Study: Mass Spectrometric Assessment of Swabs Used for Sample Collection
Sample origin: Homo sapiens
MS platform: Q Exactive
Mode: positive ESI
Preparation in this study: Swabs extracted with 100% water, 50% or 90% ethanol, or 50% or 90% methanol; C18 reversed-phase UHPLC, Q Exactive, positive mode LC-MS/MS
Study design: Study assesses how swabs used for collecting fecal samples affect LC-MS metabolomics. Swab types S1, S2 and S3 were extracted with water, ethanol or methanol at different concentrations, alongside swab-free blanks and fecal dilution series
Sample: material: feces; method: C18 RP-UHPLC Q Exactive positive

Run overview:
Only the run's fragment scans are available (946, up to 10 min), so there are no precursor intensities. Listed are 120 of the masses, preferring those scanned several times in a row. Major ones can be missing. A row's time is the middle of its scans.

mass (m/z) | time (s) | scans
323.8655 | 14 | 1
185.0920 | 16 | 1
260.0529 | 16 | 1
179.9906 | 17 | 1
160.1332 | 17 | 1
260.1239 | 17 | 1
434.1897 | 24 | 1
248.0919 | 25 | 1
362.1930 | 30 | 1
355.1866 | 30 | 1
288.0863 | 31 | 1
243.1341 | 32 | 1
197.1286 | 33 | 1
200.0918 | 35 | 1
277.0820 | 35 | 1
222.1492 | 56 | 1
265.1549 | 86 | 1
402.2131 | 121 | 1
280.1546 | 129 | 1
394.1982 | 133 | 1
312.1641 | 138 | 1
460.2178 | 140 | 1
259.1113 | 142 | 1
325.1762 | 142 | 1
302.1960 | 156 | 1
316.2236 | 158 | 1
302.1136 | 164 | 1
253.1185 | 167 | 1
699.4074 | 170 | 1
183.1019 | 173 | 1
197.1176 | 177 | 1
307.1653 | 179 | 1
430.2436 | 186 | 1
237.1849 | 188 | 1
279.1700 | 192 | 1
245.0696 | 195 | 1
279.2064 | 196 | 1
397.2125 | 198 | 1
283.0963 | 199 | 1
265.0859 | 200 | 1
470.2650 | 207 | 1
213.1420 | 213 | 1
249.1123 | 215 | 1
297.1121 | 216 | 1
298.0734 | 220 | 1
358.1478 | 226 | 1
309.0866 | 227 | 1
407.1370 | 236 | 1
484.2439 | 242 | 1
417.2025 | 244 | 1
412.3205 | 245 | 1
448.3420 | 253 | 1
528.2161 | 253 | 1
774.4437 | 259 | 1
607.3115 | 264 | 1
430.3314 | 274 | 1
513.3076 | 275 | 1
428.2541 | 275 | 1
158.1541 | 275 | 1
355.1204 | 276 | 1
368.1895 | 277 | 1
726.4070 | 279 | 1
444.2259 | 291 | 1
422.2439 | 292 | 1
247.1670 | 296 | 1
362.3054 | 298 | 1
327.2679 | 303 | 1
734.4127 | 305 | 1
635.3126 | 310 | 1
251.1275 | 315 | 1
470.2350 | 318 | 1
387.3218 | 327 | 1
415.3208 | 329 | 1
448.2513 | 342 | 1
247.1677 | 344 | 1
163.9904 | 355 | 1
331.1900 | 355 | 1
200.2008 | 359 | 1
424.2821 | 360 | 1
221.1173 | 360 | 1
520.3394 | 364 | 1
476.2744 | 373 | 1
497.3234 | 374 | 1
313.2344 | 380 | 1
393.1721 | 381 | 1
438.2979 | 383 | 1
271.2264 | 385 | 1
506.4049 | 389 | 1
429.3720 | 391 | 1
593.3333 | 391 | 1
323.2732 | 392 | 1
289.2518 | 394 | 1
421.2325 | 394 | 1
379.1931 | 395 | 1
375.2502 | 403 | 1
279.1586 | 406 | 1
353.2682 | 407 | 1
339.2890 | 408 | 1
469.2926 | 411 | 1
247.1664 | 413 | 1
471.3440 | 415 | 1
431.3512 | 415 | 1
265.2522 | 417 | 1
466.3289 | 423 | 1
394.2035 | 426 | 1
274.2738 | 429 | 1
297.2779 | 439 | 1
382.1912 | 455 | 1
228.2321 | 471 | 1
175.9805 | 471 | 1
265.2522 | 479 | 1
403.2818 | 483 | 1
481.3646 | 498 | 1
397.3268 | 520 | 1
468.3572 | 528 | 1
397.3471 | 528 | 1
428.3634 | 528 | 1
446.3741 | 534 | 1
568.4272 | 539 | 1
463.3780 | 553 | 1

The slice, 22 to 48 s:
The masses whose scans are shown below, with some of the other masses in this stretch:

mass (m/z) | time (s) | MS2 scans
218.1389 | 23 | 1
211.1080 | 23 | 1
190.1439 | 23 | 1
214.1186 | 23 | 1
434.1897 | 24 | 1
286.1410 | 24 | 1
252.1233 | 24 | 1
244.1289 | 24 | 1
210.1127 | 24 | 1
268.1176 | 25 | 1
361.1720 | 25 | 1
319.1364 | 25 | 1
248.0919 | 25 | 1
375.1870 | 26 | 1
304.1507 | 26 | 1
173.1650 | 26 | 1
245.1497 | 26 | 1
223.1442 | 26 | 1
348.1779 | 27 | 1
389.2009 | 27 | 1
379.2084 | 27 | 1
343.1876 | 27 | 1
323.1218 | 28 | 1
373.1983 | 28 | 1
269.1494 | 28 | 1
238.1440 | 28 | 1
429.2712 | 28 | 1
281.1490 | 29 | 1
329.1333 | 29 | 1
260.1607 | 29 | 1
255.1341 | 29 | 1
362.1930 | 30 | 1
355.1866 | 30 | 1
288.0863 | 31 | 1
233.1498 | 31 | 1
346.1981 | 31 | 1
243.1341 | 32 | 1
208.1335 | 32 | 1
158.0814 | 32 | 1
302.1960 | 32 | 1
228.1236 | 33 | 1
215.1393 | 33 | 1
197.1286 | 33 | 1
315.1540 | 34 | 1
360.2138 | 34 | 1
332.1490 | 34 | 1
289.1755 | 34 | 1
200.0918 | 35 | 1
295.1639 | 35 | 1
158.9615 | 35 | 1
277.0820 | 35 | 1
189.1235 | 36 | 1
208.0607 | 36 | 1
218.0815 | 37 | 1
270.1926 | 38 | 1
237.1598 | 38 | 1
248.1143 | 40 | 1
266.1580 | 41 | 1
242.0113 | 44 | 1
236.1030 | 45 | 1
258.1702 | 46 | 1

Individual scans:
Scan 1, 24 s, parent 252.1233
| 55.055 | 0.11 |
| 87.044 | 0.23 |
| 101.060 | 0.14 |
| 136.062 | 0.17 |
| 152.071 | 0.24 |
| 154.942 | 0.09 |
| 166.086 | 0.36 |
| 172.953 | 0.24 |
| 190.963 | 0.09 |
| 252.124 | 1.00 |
The ion is C13H18NO4+.
Assigned peaks:
252.124 precursor
166.086 C9H12NO2+ (C4H6O2 lost)
152.071 C8H10NO2+ (C5H8O2 lost)
101.060 C5H9O2+ (C8H9NO2 lost)
87.044 C4H7O2+ (C9H11NO2 lost)
55.055 C4H7+ (C9H11NO4 lost)

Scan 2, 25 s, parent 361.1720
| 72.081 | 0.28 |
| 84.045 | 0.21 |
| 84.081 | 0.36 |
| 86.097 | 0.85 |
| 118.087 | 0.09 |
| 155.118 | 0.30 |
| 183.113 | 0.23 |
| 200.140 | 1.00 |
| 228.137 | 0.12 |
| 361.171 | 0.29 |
Likely formula C14H24N4O7 ([M+H]+, ion C14H25N4O7+).
Assigned peaks:
361.171 precursor
200.140 C9H18N3O2+ (C5H7NO5 lost)
183.113 C9H15N2O2+ (C5H10N2O5 lost)
155.118 C8H15N2O+
118.087 C5H12NO2+
86.097 C5H12N+
84.081 C5H10N+
84.045 C4H6NO+
72.081 C4H10N+

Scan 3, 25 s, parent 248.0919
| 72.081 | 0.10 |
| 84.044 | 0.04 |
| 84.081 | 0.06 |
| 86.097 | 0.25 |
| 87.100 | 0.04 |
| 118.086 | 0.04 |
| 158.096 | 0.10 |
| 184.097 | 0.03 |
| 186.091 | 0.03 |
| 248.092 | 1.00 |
Formula C13H13NO4 ([M+H]+), rings plus double bonds: 8. No structure assigned.
Assigned peaks:
248.092 precursor
186.091 C12H12NO+ (CH2O3 lost)
158.096 C11H12N+ (C2H2O4 lost)
84.081 C5H10N+ (C8H4O4 lost)
84.044 C4H6NO+ (C9H8O3 lost)

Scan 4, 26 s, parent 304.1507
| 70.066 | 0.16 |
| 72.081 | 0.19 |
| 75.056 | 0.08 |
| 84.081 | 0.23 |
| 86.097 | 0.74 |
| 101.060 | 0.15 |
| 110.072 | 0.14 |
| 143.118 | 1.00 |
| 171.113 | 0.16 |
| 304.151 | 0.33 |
Likely formula C12H21N3O6 ([M+H]+, ion C12H22N3O6+).
Possible structures for C12H21N3O6 [M+H]+ (probability):
Gly-Ile-Asp, CCC(C)C(NC(=O)CN)C(=O)NC(CC(=O)O)C(=O)O, p=9%
Gly-Leu-Asp, CC(C)CC(NC(=O)CN)C(=O)NC(CC(=O)O)C(=O)O, p=4%
none of these, p=87%
Assigned peaks:
304.151 precursor
171.113 C8H15N2O2+ (C4H7NO4 lost)
143.118 C7H15N2O+ (C5H7NO5 lost)
110.072 C5H8N3+ (C7H14O6 lost)
101.060 C5H9O2+
86.097 C5H12N+
84.081 C5H10N+
75.056 C2H7N2O+
72.081 C4H10N+
70.066 C4H8N+

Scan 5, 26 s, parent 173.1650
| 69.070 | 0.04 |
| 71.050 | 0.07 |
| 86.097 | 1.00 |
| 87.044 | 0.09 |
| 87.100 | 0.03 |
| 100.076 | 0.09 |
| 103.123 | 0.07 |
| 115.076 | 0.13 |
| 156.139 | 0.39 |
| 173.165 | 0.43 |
Likely formula C9H20N2O ([M+H]+, ion C9H21N2O+). Likely class: Carboximidic acids and derivatives.
Possible structures for C9H20N2O [M+H]+ (probability):
N-(5-aminopentyl)butanamide, CCCC(=O)NCCCCCN (in silico), p=11%
N-(5-aminopentyl)-2-methylpropanamide, CC(C)C(=O)NCCCCCN, p=5%
none of these, p=84%
Assigned peaks:
173.165 precursor
156.139 C9H18NO+ (NH3 lost)
103.123 C5H15N2+ (C4H6O lost)
100.076 C5H10NO+ (C4H11N lost)
86.097 C5H12N+ (C4H9NO lost)
71.050 C4H7O+ (C5H14N2 lost)

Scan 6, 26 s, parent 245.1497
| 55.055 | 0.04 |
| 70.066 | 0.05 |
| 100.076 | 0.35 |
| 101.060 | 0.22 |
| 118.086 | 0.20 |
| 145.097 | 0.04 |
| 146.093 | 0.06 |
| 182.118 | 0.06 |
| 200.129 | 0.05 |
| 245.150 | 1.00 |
The ion is C11H21N2O4+.
Assigned peaks:
245.150 precursor
200.129 C10H18NO3+ (CH3NO lost)
182.118 C10H16NO2+ (CH5NO2 lost)
145.097 C6H13N2O2+ (C5H8O2 lost)
118.086 C5H12NO2+ (C6H9NO2 lost)
101.060 C5H9O2+ (C6H12N2O2 lost)
100.076 C5H10NO+ (C6H11NO3 lost)
70.066 C4H8N+ (C7H13NO4 lost)
55.055 C4H7+ (C7H14N2O4 lost)

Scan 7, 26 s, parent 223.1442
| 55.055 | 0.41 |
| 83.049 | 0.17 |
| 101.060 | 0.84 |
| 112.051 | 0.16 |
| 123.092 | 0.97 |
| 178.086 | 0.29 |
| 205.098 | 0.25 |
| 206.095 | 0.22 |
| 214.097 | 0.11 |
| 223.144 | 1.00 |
The ion is C12H19N2O2+.
Assigned peaks:
223.144 precursor
178.086 C10H12NO2+ (C2H7N lost)
123.092 C7H11N2+ (C5H8O2 lost)
101.060 C5H9O2+ (C7H10N2 lost)
83.049 C5H7O+ (C7H12N2O lost)
55.055 C4H7+ (C8H12N2O2 lost)

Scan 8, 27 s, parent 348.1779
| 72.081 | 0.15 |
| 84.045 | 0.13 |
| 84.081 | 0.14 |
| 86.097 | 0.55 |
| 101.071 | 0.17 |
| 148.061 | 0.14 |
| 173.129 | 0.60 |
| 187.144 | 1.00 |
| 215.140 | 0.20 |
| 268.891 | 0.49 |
Likely formula C14H25N3O7 ([M+H]+, ion C14H26N3O7+). Likely class: Polypeptides.
Assigned peaks:
215.140 C10H19N2O3+ (C4H7NO4 lost)
187.144 C9H19N2O2+ (C5H7NO5 lost)
173.129 C8H17N2O2+ (C6H9NO5 lost)
148.061 C5H10NO4+
101.071 C4H9N2O+
86.097 C5H12N+
84.081 C5H10N+
84.045 C4H6NO+
72.081 C4H10N+

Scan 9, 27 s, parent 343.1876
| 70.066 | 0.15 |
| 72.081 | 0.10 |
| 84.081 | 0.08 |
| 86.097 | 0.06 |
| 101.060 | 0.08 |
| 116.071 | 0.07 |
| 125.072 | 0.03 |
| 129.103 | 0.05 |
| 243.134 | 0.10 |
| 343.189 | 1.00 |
Ion formula probably C16H27N2O6+. A better scan would help confirm this.
Assigned peaks:
343.189 precursor
243.134 C11H19N2O4+ (C5H8O2 lost)
129.103 C6H13N2O+
125.072 C6H9N2O+
116.071 C5H10NO2+
101.060 C5H9O2+
86.097 C5H12N+
84.081 C5H10N+
72.081 C4H10N+
70.066 C4H8N+

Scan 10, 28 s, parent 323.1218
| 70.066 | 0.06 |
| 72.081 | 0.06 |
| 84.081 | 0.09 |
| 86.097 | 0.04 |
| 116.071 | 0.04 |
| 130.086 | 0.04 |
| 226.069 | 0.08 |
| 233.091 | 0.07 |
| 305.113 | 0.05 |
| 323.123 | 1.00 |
Ion formula probably C13H20N2NaO6+. This ion alone may not settle the call.
Assigned peaks:
323.123 precursor
305.113 C13H18N2NaO5+ (H2O lost)
226.069 C8H13NNaO5+ (C5H7NO lost)
130.086 C6H12NO2+ (C7H8NNaO4 lost)
116.071 C5H10NO2+
86.097 C5H12N+
84.081 C5H10N+
72.081 C4H10N+
70.066 C4H8N+

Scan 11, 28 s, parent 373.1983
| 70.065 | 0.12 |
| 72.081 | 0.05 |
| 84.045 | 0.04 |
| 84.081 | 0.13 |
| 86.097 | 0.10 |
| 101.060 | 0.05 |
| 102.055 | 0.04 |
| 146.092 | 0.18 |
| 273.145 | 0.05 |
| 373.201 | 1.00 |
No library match. Formula candidates: C18H25N6O3+, score 0.10. Small ions: 146.092 C5H12N3O2+, 102.055 C4H8NO2+, 86.097 C5H12N+, 84.081 C5H10N+, 84.045 C4H6NO+, 72.081 C4H10N+, 70.065 C4H8N+. Commonly read as 86.097 (leucine or isoleucine immonium), 84.081 (lysine or pipecolate immonium), 84.045 (glutamate or glutamine fragment), though other structures fit.

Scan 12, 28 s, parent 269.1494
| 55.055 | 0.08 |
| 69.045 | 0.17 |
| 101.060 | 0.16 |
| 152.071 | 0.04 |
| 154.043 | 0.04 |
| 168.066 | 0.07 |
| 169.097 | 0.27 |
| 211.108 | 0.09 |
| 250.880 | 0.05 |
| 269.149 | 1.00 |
Ion formula probably C13H21N2O4+.
Assigned peaks:
269.149 precursor
211.108 C10H15N2O3+ (C3H6O lost)
169.097 C8H13N2O2+ (C5H8O2 lost)
168.066 C8H10NO3+ (C5H11NO lost)
152.071 C8H10NO2+ (C5H11NO2 lost)
101.060 C5H9O2+ (C8H12N2O2 lost)
69.045 C3H5N2+
55.055 C4H7+

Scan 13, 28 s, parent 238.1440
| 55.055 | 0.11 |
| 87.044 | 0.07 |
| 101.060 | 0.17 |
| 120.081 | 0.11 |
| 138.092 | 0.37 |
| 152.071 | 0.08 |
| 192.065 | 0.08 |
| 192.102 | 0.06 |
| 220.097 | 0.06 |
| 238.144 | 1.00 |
Likely formula C13H19NO3 ([M+H]+, ion C13H20NO3+).
Assigned peaks:
238.144 precursor
192.102 C11H14NO2+ (C2H6O lost)
152.071 C8H10NO2+ (C5H10O lost)
138.092 C8H12NO+ (C5H8O2 lost)
120.081 C8H10N+ (C5H10O3 lost)
101.060 C5H9O2+ (C8H11NO lost)
87.044 C4H7O2+ (C9H13NO lost)
55.055 C4H7+ (C9H13NO3 lost)

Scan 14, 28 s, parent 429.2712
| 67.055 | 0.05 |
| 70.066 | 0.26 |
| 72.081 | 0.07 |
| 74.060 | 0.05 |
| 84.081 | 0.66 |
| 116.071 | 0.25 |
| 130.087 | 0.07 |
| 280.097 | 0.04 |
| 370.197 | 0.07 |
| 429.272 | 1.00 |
Ion formula probably C20H37N4O6+. This ion alone may not settle the call.
Assigned peaks:
429.272 precursor
370.197 C17H28N3O6+ (C3H9N lost)
130.087 C6H12NO2+
116.071 C5H10NO2+
84.081 C5H10N+
74.060 C3H8NO+
72.081 C4H10N+
70.066 C4H8N+
67.055 C5H7+

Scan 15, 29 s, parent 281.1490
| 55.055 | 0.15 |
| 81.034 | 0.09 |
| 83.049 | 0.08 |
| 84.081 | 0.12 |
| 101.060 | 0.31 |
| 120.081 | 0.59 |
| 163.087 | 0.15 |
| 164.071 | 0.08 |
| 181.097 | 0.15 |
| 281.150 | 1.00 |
Likely formula C14H20N2O4 ([M+H]+, ion C14H21N2O4+). A better scan would help confirm this.
Possible structures for C14H20N2O4 [M+H]+ (probability):
Val-Tyr, CC(C)C(N)C(=O)NC(Cc1ccc(O)cc1)C(=O)O, p=12%
Tyrosyl-Valine, CC(C)C(NC(=O)C(N)Cc1ccc(O)cc1)C(=O)O, p=3%
none of these, p=85%
Assigned peaks:
281.150 precursor
181.097 C9H13N2O2+ (C5H8O2 lost)
164.071 C9H10NO2+ (C5H11NO2 lost)
163.087 C9H11N2O+ (C5H10O3 lost)
120.081 C8H10N+ (C6H11NO4 lost)
101.060 C5H9O2+ (C9H12N2O2 lost)
84.081 C5H10N+ (C9H11NO4 lost)
83.049 C5H7O+ (C9H14N2O3 lost)
81.034 C5H5O+
55.055 C4H7+

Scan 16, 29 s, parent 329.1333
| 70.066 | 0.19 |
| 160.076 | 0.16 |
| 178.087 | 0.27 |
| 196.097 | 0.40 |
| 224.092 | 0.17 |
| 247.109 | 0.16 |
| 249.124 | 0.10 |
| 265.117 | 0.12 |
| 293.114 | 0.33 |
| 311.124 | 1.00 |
Likely formula C14H20N2O7 ([M+H]+, ion C14H21N2O7+).
Assigned peaks:
311.124 C14H19N2O6+ (H2O lost)
293.114 C14H17N2O5+ (2 H2O lost)
265.117 C13H17N2O4+ (CH2O2 + H2O lost)
249.124 C13H17N2O3+ (CH4O4 lost)
247.109 C13H15N2O3+
224.092 C11H14NO4+ (C3H7NO3 lost)
196.097 C10H14NO3+ (C4H7NO4 lost)
178.087 C10H12NO2+ (C4H9NO5 lost)
160.076 C10H10NO+ (C4H11NO6 lost)
70.066 C4H8N+

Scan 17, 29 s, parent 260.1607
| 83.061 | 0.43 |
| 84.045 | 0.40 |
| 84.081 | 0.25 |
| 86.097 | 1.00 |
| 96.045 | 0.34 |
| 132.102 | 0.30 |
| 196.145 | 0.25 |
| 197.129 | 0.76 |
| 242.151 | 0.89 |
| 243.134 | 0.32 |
Likely formula C11H21N3O4 ([M+H]+, ion C11H22N3O4+).
Possible structures for C11H21N3O4 [M+H]+ (probability):
Gln-Ile, CCC(C)C(NC(=O)C(N)CCC(N)=O)C(=O)O, p=10%
Gln-Leu, CC(C)CC(NC(=O)C(N)CCC(N)=O)C(=O)O, p=6%
none of these, p=84%
Assigned peaks:
243.134 C11H19N2O4+ (NH3 lost)
242.151 C11H20N3O3+ (H2O lost)
197.129 C10H17N2O2+ (CH5NO2 lost)
196.145 C10H18N3O+ (CH2O2 + H2O lost)
132.102 C6H14NO2+ (C5H8N2O2 lost)
96.045 C5H6NO+ (C6H16N2O3 lost)
86.097 C5H12N+ (C6H10N2O4 lost)
84.081 C5H10N+ (C6H12N2O4 lost)
84.045 C4H6NO+ (C7H16N2O3 lost)
83.061 C4H7N2+ (C7H15NO4 lost)

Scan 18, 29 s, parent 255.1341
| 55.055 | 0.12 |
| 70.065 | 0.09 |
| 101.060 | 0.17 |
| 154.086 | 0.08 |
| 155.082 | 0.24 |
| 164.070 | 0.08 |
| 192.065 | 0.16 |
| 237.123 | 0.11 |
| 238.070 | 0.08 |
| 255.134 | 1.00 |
Ion formula probably C12H19N2O4+.
Assigned peaks:
255.134 precursor
237.123 C12H17N2O3+ (H2O lost)
192.065 C10H10NO3+
164.070 C9H10NO2+ (C3H9NO2 lost)
155.082 C7H11N2O2+ (C5H8O2 lost)
154.086 C8H12NO2+ (C4H7NO2 lost)
101.060 C5H9O2+ (C7H10N2O2 lost)
70.065 C4H8N+ (C8H11NO4 lost)
55.055 C4H7+

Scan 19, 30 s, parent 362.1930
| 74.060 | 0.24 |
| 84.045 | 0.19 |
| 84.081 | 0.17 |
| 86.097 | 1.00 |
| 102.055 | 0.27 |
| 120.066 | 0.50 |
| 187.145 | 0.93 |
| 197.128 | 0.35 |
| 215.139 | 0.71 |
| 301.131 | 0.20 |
Likely formula C15H27N3O7 ([M+H]+, ion C15H28N3O7+). Likely class: Polypeptides.
Possible structures for C15H27N3O7 [M+H]+ (probability):
Leu-Thr-Glu, CC(C)CC(N)C(=O)NC(C(=O)NC(CCC(=O)O)C(=O)O)C(C)O, p=12%
Ile-Thr-Glu, CCC(C)C(N)C(=O)NC(C(=O)NC(CCC(=O)O)C(=O)O)C(C)O, p=9%
none of these, p=79%
Assigned peaks:
215.139 C10H19N2O3+ (C5H9NO4 lost)
197.128 C10H17N2O2+ (C5H11NO5 lost)
187.145 C9H19N2O2+ (C6H9NO5 lost)
120.066 C4H10NO3+
102.055 C4H8NO2+
86.097 C5H12N+
84.081 C5H10N+
84.045 C4H6NO+
74.060 C3H8NO+

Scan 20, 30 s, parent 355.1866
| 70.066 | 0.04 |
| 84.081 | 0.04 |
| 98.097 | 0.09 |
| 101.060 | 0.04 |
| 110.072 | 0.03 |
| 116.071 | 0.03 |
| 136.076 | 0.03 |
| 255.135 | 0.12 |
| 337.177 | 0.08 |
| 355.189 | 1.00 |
Best formula C17H26N2O6 as [M+H]+; not identified further.
Assigned peaks:
355.189 precursor
337.177 C17H25N2O5+ (H2O lost)
255.135 C12H19N2O4+ (C5H8O2 lost)
136.076 C8H10NO+
116.071 C5H10NO2+
101.060 C5H9O2+
98.097 C6H12N+
84.081 C5H10N+
70.066 C4H8N+

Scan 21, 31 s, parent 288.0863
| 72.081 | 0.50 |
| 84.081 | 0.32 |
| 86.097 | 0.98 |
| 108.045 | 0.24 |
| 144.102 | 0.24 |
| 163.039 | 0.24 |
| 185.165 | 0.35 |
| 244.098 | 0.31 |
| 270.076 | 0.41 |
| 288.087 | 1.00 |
Formula C15H13NO5 ([M+H]+), rings plus double bonds: 10. No structure assigned.
Assigned peaks:
288.087 precursor
270.076 C15H12NO4+ (H2O lost)
244.098 C14H14NO3+ (CO2 lost)
163.039 C9H7O3+ (C6H7NO2 lost)
108.045 C6H6NO+ (C9H8O4 lost)

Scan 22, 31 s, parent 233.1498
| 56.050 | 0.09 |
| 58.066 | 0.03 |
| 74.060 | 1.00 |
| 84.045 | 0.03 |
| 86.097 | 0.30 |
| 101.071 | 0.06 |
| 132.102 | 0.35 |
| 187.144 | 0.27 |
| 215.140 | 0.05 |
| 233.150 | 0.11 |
Likely formula C10H20N2O4 ([M+H]+, ion C10H21N2O4+). Likely class: Carboxylic acids and derivatives.
Assigned peaks:
233.150 precursor
215.140 C10H19N2O3+ (H2O lost)
187.144 C9H19N2O2+ (CH2O2 lost)
132.102 C6H14NO2+ (C4H7NO2 lost)
101.071 C4H9N2O+ (C6H12O3 lost)
86.097 C5H12N+ (C5H9NO4 lost)
74.060 C3H8NO+ (C7H13NO3 lost)
56.050 C3H6N+ (C7H15NO4 lost)

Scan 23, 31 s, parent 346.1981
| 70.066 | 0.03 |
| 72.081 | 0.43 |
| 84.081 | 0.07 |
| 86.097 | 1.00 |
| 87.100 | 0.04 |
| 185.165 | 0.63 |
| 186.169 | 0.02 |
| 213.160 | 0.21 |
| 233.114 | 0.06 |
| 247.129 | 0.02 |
Likely formula C15H27N3O6 ([M+H]+, ion C15H28N3O6+). Likely class: Polypeptides.
Assigned peaks:
233.114 C9H17N2O5+ (C6H11NO lost)
213.160 C11H21N2O2+ (C4H7NO4 lost)
185.165 C10H21N2O+ (C5H7NO5 lost)
86.097 C5H12N+
84.081 C5H10N+
72.081 C4H10N+

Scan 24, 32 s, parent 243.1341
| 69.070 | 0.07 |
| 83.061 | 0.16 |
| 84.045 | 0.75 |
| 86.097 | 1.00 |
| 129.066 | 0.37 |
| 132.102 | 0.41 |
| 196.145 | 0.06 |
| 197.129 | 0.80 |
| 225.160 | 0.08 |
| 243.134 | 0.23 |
Appears at about the same time as scan 17, and together they fit one molecule, C11H21N3O4, as [M+H]+ there and [M+H-NH3]+ here. So this ion is probably C11H19N2O4+.
Assigned peaks:
243.134 precursor
197.129 C10H17N2O2+ (CH2O2 lost)
132.102 C6H14NO2+ (C5H5NO2 lost)
129.066 C5H9N2O2+ (C6H10O2 lost)
86.097 C5H12N+ (C6H7NO4 lost)
84.045 C4H6NO+ (C7H13NO3 lost)
69.070 C5H9+ (C6H10N2O4 lost)

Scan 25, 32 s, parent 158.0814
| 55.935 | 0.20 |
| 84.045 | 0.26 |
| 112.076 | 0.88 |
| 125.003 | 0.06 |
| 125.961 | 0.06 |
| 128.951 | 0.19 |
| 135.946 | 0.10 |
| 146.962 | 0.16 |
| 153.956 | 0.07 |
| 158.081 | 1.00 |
[M+H]+ of C7H11NO3, probably N-acetylproline, CC(=O)N1CCCC1C(=O)O.
Possible structures for C7H11NO3 [M+H]+ (probability):
N-acetylproline, CC(=O)N1CCCC1C(=O)O, p=74%
none of these, p=26%
Assigned peaks:
158.081 precursor
112.076 C6H10NO+ (CH2O2 lost)
84.045 C4H6NO+ (C3H6O2 lost)

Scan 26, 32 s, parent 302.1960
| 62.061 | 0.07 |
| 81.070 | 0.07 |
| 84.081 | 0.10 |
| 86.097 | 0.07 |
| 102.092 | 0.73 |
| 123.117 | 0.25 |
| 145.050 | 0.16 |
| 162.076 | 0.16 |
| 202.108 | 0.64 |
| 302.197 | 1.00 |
[M+H]+ of C15H27NO5; a weak lead is CC1(C)CC(OC(=O)CCC(=O)O)CC(C)(C)N1CCO or something close to it.
Assigned peaks:
302.197 precursor
202.108 C9H16NO4+ (C6H12O lost)
162.076 C6H12NO4+ (C9H16O lost)
145.050 C6H9O4+ (C9H19NO lost)
123.117 C9H15+ (C6H13NO5 lost)
102.092 C5H12NO+
86.097 C5H12N+
84.081 C5H10N+
81.070 C6H9+
62.061 C2H8NO+

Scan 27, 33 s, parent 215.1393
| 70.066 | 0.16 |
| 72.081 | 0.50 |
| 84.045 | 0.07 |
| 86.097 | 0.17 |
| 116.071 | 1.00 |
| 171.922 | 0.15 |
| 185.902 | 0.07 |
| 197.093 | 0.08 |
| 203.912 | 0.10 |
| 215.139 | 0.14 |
[M+H]+ of C10H18N2O3. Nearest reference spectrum Valylproline, CC(C)C(N)C(=O)N1CCCC1C(=O)O; the fit is partial, so an isomer is as likely.
Assigned peaks:
215.139 precursor
116.071 C5H10NO2+ (C5H9NO lost)
86.097 C5H12N+ (C5H7NO3 lost)
84.045 C4H6NO+ (C6H13NO2 lost)
72.081 C4H10N+ (C6H9NO3 lost)
70.066 C4H8N+ (C6H11NO3 lost)

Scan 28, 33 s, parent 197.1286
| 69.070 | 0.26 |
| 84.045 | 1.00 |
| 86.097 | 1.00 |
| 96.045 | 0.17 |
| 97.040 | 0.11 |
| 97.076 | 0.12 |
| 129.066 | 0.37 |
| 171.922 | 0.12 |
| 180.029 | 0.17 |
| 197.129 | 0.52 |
The ion is C10H17N2O2+. May be an in-source fragment.
Assigned peaks:
197.129 precursor
129.066 C5H9N2O2+ (C5H8 lost)
97.076 C5H9N2+ (C5H8O2 lost)
97.040 C4H5N2O+ (C6H12O lost)
96.045 C5H6NO+ (C5H11NO lost)
86.097 C5H12N+ (C5H5NO2 lost)
84.045 C4H6NO+ (C6H11NO lost)
69.070 C5H9+ (C5H8N2O2 lost)

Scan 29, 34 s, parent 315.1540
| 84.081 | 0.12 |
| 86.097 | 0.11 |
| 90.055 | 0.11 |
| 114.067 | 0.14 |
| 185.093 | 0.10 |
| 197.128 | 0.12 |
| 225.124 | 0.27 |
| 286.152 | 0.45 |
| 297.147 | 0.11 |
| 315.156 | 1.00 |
Ion formula probably C14H23N2O6+.
Assigned peaks:
315.156 precursor
297.147 C14H21N2O5+ (H2O lost)
286.152 C13H22N2O5+•
225.124 C11H17N2O3+ (C3H6O3 lost)
197.128 C10H17N2O2+ (C4H6O4 lost)
185.093 C8H13N2O3+ (C6H10O3 lost)
90.055 C3H8NO2+
86.097 C5H12N+
84.081 C5H10N+

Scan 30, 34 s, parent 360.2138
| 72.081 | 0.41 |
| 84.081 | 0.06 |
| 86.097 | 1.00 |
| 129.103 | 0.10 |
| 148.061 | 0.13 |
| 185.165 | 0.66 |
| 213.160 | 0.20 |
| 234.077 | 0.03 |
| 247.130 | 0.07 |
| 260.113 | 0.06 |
Likely formula C16H29N3O6 ([M+H]+, ion C16H30N3O6+). Likely class: Polypeptides.
Possible structures for C16H29N3O6 [M+H]+ (probability):
Ile-Val-Glu, CCC(C)C(N)C(=O)NC(C(=O)NC(CCC(=O)O)C(=O)O)C(C)C, p=48%
Leu-Val-Glu, CC(C)CC(N)C(=O)NC(C(=O)NC(CCC(=O)O)C(=O)O)C(C)C, p=6%
Val-Ile-Glu, CCC(C)C(NC(=O)C(N)C(C)C)C(=O)NC(CCC(=O)O)C(=O)O, p=4%
none of these, p=42%
Assigned peaks:
260.113 C11H18NO6+ (C5H12N2 lost)
247.130 C10H19N2O5+ (C6H11NO lost)
213.160 C11H21N2O2+ (C5H9NO4 lost)
185.165 C10H21N2O+ (C6H9NO5 lost)
148.061 C5H10NO4+
129.103 C6H13N2O+
86.097 C5H12N+
84.081 C5H10N+
72.081 C4H10N+

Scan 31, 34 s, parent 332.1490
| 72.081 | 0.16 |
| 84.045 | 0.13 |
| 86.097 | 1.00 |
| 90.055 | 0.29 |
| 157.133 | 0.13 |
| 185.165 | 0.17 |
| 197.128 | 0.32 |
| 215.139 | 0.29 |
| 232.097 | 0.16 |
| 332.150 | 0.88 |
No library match. Formula: undetermined. Small ions: 90.055 C3H8NO2+, 86.097 C5H12N+, 84.045 C4H6NO+, 72.081 C4H10N+. Commonly read as 86.097 (leucine or isoleucine immonium), though other structures fit.

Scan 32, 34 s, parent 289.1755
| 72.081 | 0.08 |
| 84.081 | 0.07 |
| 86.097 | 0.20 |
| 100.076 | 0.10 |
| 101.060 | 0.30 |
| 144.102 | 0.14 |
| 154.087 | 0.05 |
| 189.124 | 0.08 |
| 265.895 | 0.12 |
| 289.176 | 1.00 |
Ion formula probably C13H25N2O5+.
Assigned peaks:
289.176 precursor
189.124 C8H17N2O3+ (C5H8O2 lost)
154.087 C8H12NO2+ (C5H13NO3 lost)
144.102 C7H14NO2+ (C6H11NO3 lost)
101.060 C5H9O2+ (C8H16N2O3 lost)
100.076 C5H10NO+ (C8H15NO4 lost)
86.097 C5H12N+
84.081 C5H10N+
72.081 C4H10N+

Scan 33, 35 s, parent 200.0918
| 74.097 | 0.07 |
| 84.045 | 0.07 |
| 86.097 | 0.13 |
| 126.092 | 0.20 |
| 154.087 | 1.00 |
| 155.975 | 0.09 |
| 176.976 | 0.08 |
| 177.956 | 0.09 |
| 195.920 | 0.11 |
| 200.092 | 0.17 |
The ion is C9H14NO4+. Likely class: Carboxylic acids and derivatives.
Assigned peaks:
200.092 precursor
154.087 C8H12NO2+ (CH2O2 lost)
126.092 C7H12NO+ (C2H2O3 lost)
86.097 C5H12N+ (C4H2O4 lost)
84.045 C4H6NO+ (C5H8O3 lost)

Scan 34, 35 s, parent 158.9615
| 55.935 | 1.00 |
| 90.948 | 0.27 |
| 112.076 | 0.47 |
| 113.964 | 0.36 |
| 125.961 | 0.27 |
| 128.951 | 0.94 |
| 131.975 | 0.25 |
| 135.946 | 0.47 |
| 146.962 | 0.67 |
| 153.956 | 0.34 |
Reads as salt cluster ion.

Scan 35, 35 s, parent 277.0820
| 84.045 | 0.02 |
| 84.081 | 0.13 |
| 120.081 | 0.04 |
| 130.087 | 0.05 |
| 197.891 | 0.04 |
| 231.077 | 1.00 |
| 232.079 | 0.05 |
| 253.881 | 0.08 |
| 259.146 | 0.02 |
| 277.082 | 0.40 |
Formula C13H12N2O5 ([M+H]+), rings plus double bonds: 9. No structure assigned.
Assigned peaks:
277.082 precursor
231.077 C12H11N2O3+ (CH2O2 lost)
120.081 C8H10N+ (C5H3NO5 lost)

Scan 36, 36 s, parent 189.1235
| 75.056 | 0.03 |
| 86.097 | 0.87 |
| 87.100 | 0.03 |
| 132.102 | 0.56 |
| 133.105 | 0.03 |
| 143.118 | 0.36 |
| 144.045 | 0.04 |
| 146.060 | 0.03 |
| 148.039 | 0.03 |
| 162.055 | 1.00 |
The ion is C8H17N2O3+.
Assigned peaks:
143.118 C7H15N2O+ (CH2O2 lost)
132.102 C6H14NO2+ (C2H3NO lost)
86.097 C5H12N+ (C3H5NO3 lost)

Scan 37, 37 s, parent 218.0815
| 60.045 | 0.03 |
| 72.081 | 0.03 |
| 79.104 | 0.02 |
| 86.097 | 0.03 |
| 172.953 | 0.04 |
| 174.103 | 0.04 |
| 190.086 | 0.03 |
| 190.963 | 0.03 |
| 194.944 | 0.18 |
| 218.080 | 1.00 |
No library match. Formula: undetermined. Precursor loses CO to 190.086. Small ions: 60.045 C2H6NO+.

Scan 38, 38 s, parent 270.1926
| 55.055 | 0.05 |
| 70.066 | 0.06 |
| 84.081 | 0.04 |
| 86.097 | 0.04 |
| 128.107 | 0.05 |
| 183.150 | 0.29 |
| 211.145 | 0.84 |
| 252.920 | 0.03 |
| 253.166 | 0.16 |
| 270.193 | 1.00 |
[M+H]+ of C12H23N5O2; a weak lead is cyclo(L-Leu-Arg), CC(C)CC1NC(=O)C(CCCNC(=N)N)NC1=O or something close to it. Likely class: Carboxylic acids and derivatives.
Possible structures for C12H23N5O2 [M+H]+ (probability):
cyclo(L-Leu-Arg), CC(C)CC1NC(=O)C(CCCNC(=N)N)NC1=O, p=44%
CCC(C)C1NC(=O)C(CCCNC(=N)N)NC1=O (in silico), p=7%
none of these, p=49%
Assigned peaks:
270.193 precursor
253.166 C12H21N4O2+ (NH3 lost)
211.145 C11H19N2O2+ (CH5N3 lost)
183.150 C10H19N2O+ (C2H5N3O lost)
128.107 C7H14NO+ (C5H10N4O lost)
86.097 C5H12N+ (C7H12N4O2 lost)
84.081 C5H10N+ (C7H14N4O2 lost)
70.066 C4H8N+
55.055 C4H7+

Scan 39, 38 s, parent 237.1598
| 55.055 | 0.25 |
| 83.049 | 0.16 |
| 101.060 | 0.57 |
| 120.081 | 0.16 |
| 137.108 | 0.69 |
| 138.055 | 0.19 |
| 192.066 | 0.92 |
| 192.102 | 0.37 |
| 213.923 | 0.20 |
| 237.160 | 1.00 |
Ion formula probably C13H21N2O2+. A better scan would help confirm this.
Assigned peaks:
237.160 precursor
192.102 C11H14NO2+ (C2H7N lost)
138.055 C7H8NO2+ (C6H13N lost)
137.108 C8H13N2+ (C5H8O2 lost)
120.081 C8H10N+ (C5H11NO2 lost)
101.060 C5H9O2+ (C8H12N2 lost)
83.049 C5H7O+ (C8H14N2O lost)
55.055 C4H7+ (C9H14N2O2 lost)

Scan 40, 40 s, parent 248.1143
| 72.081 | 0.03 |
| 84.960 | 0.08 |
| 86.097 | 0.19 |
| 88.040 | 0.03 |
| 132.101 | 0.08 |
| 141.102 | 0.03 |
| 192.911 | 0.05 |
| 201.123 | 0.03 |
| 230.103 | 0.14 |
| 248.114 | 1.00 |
C11H14N5O2+ fits the precursor's mass; [M+H]+ of C11H13N5O2. Structure not assigned.
Assigned peaks:
248.114 precursor
230.103 C11H12N5O+ (H2O lost)
88.040 C3H6NO2+ (C8H8N4 lost)
72.081 C4H10N+ (C7H4N4O2 lost)

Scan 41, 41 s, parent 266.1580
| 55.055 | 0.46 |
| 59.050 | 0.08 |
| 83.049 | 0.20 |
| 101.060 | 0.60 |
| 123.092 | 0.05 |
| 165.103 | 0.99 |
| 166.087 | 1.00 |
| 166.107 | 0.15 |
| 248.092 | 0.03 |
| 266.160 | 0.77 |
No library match. Formula: undetermined. Small ions: 59.050 C3H7O+, 55.055 C4H7+.

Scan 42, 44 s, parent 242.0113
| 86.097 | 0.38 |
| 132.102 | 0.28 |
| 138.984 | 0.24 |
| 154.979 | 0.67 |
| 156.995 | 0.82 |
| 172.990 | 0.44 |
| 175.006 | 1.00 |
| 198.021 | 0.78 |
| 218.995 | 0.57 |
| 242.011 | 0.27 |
Likely iron adduct ion: FeC8H12NO4+.

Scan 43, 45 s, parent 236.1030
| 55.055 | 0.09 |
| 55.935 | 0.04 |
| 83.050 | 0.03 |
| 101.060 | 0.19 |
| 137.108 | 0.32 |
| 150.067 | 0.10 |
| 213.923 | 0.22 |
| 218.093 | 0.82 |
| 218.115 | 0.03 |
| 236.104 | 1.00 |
Likely formula C11H13N3O3 ([M+H]+, ion C11H14N3O3+).
Possible structures for C11H13N3O3 [M+H]+ (probability):
4-[(2-oxo-1,3-dihydrobenzimidazol-5-yl)amino]butanoic acid, O=C(O)CCCNc1ccc2[nH]c(=O)[nH]c2c1, p=37%
none of these, p=63%
Assigned peaks:
236.104 precursor
218.093 C11H12N3O2+ (H2O lost)
150.067 C7H8N3O+ (C4H6O2 lost)
137.108 C8H13N2+ (C3HNO3 lost)
101.060 C5H9O2+ (C6H5N3O lost)
83.050 C5H7O+ (C6H7N3O2 lost)
55.055 C4H7+ (C7H7N3O3 lost)

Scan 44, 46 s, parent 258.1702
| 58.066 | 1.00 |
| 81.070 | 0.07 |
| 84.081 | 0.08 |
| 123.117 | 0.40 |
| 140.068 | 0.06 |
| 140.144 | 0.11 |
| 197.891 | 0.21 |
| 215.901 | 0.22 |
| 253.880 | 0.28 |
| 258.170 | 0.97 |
Likely formula C13H23NO4 ([M+H]+, ion C13H24NO4+). A better scan would help confirm this.
Possible structures for C13H23NO4 [M+H]+ (probability):
4-oxo-4-(2,2,6,6-tetramethylpiperidin-4-yl)oxybutanoic acid, CC1(C)CC(OC(=O)CCC(=O)O)CC(C)(C)N1, p=36%
COC(=O)CC(=O)OC1CC(C)(C)NC(C)(C)C1, p=6%
none of these, p=58%
Assigned peaks:
258.170 precursor
140.144 C9H18N+ (C4H6O4 lost)
123.117 C9H15+ (C4H9NO4 lost)
84.081 C5H10N+ (C8H14O4 lost)
81.070 C6H9+ (C7H15NO4 lost)
58.066 C3H8N+

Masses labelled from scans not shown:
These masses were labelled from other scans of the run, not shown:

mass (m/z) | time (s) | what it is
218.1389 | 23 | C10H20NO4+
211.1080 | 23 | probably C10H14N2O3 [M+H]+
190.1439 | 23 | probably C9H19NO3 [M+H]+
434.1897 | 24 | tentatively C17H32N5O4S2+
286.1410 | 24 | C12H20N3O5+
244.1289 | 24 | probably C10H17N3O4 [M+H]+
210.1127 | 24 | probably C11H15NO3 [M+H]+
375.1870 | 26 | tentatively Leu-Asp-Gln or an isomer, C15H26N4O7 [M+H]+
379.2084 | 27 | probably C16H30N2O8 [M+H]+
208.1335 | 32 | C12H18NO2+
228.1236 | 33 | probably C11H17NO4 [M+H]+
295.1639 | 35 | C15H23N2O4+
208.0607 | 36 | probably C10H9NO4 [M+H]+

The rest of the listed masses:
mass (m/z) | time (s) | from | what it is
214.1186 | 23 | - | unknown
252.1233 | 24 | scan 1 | C13H18NO4+
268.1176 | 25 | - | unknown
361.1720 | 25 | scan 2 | probably C14H24N4O7 [M+H]+
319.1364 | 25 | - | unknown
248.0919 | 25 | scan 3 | probably C13H13NO4 [M+H]+
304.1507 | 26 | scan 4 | probably C12H21N3O6 [M+H]+
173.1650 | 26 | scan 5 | probably C9H20N2O [M+H]+
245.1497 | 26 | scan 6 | C11H21N2O4+
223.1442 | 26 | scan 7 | C12H19N2O2+
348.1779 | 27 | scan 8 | probably C14H25N3O7 [M+H]+
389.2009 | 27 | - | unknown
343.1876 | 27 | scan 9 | tentatively C16H27N2O6+
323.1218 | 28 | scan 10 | tentatively C13H20N2NaO6+
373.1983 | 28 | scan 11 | unknown
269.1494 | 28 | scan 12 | tentatively C13H21N2O4+
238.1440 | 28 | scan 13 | probably C13H19NO3 [M+H]+
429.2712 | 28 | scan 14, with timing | probably [2M+H]+ of the molecule that gives 215.1393 (tentatively Valylproline or an isomer)
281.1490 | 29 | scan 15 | probably C14H20N2O4 [M+H]+
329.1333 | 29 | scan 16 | probably C14H20N2O7 [M+H]+
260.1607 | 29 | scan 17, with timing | probably [M+NH4]+ of the molecule that gives 243.1341 (C11H18N2O4)
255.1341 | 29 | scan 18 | tentatively C12H19N2O4+
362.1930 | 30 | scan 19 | probably C15H27N3O7 [M+H]+
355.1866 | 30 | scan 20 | probably C17H26N2O6 [M+H]+
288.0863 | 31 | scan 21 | probably C15H13NO5 [M+H]+
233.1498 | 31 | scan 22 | probably C10H20N2O4 [M+H]+
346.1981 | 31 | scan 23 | probably C15H27N3O6 [M+H]+
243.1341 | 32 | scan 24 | probably C11H18N2O4 [M+H]+
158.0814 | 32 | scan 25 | likely N-acetylproline, C7H11NO3 [M+H]+
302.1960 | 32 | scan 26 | tentatively CC1(C)CC(OC(=O)CCC(=O)O)CC(C)(C)N1CCO or an isomer, C15H27NO5 [M+H]+, usually a lab contaminant
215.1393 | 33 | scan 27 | tentatively Valylproline or an isomer, C10H18N2O3 [M+H]+
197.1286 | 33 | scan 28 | C10H17N2O2+
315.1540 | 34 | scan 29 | tentatively C14H23N2O6+
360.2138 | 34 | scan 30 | probably C16H29N3O6 [M+H]+
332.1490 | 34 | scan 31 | unknown
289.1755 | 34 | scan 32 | tentatively C13H25N2O5+
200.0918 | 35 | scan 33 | C9H14NO4+
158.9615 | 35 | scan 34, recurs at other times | probably a salt cluster ion (perhaps background, or a peak's tail)
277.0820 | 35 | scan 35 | probably C13H12N2O5 [M+H]+
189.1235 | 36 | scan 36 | C8H17N2O3+
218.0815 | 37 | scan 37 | unknown
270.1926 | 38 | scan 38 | tentatively cyclo(L-Leu-Arg) or an isomer, C12H23N5O2 [M+H]+
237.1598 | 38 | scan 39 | tentatively C13H21N2O2+
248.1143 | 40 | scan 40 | probably C11H13N5O2 [M+H]+
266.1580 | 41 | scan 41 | unknown
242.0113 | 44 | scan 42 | probably an iron adduct ion
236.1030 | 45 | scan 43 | probably C11H13N3O3 [M+H]+
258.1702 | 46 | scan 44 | probably C13H23NO4 [M+H]+

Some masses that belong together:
- At 32 s, 2 masses probably come from one molecule, C11H18N2O4: 243.1341 [M+H]+ and 260.1607 [M+NH4]+.
- At 33 s, 2 masses probably come from one molecule, tentatively Valylproline or an isomer (C10H18N2O3): 215.1393 [M+H]+ and 429.2712 [2M+H]+.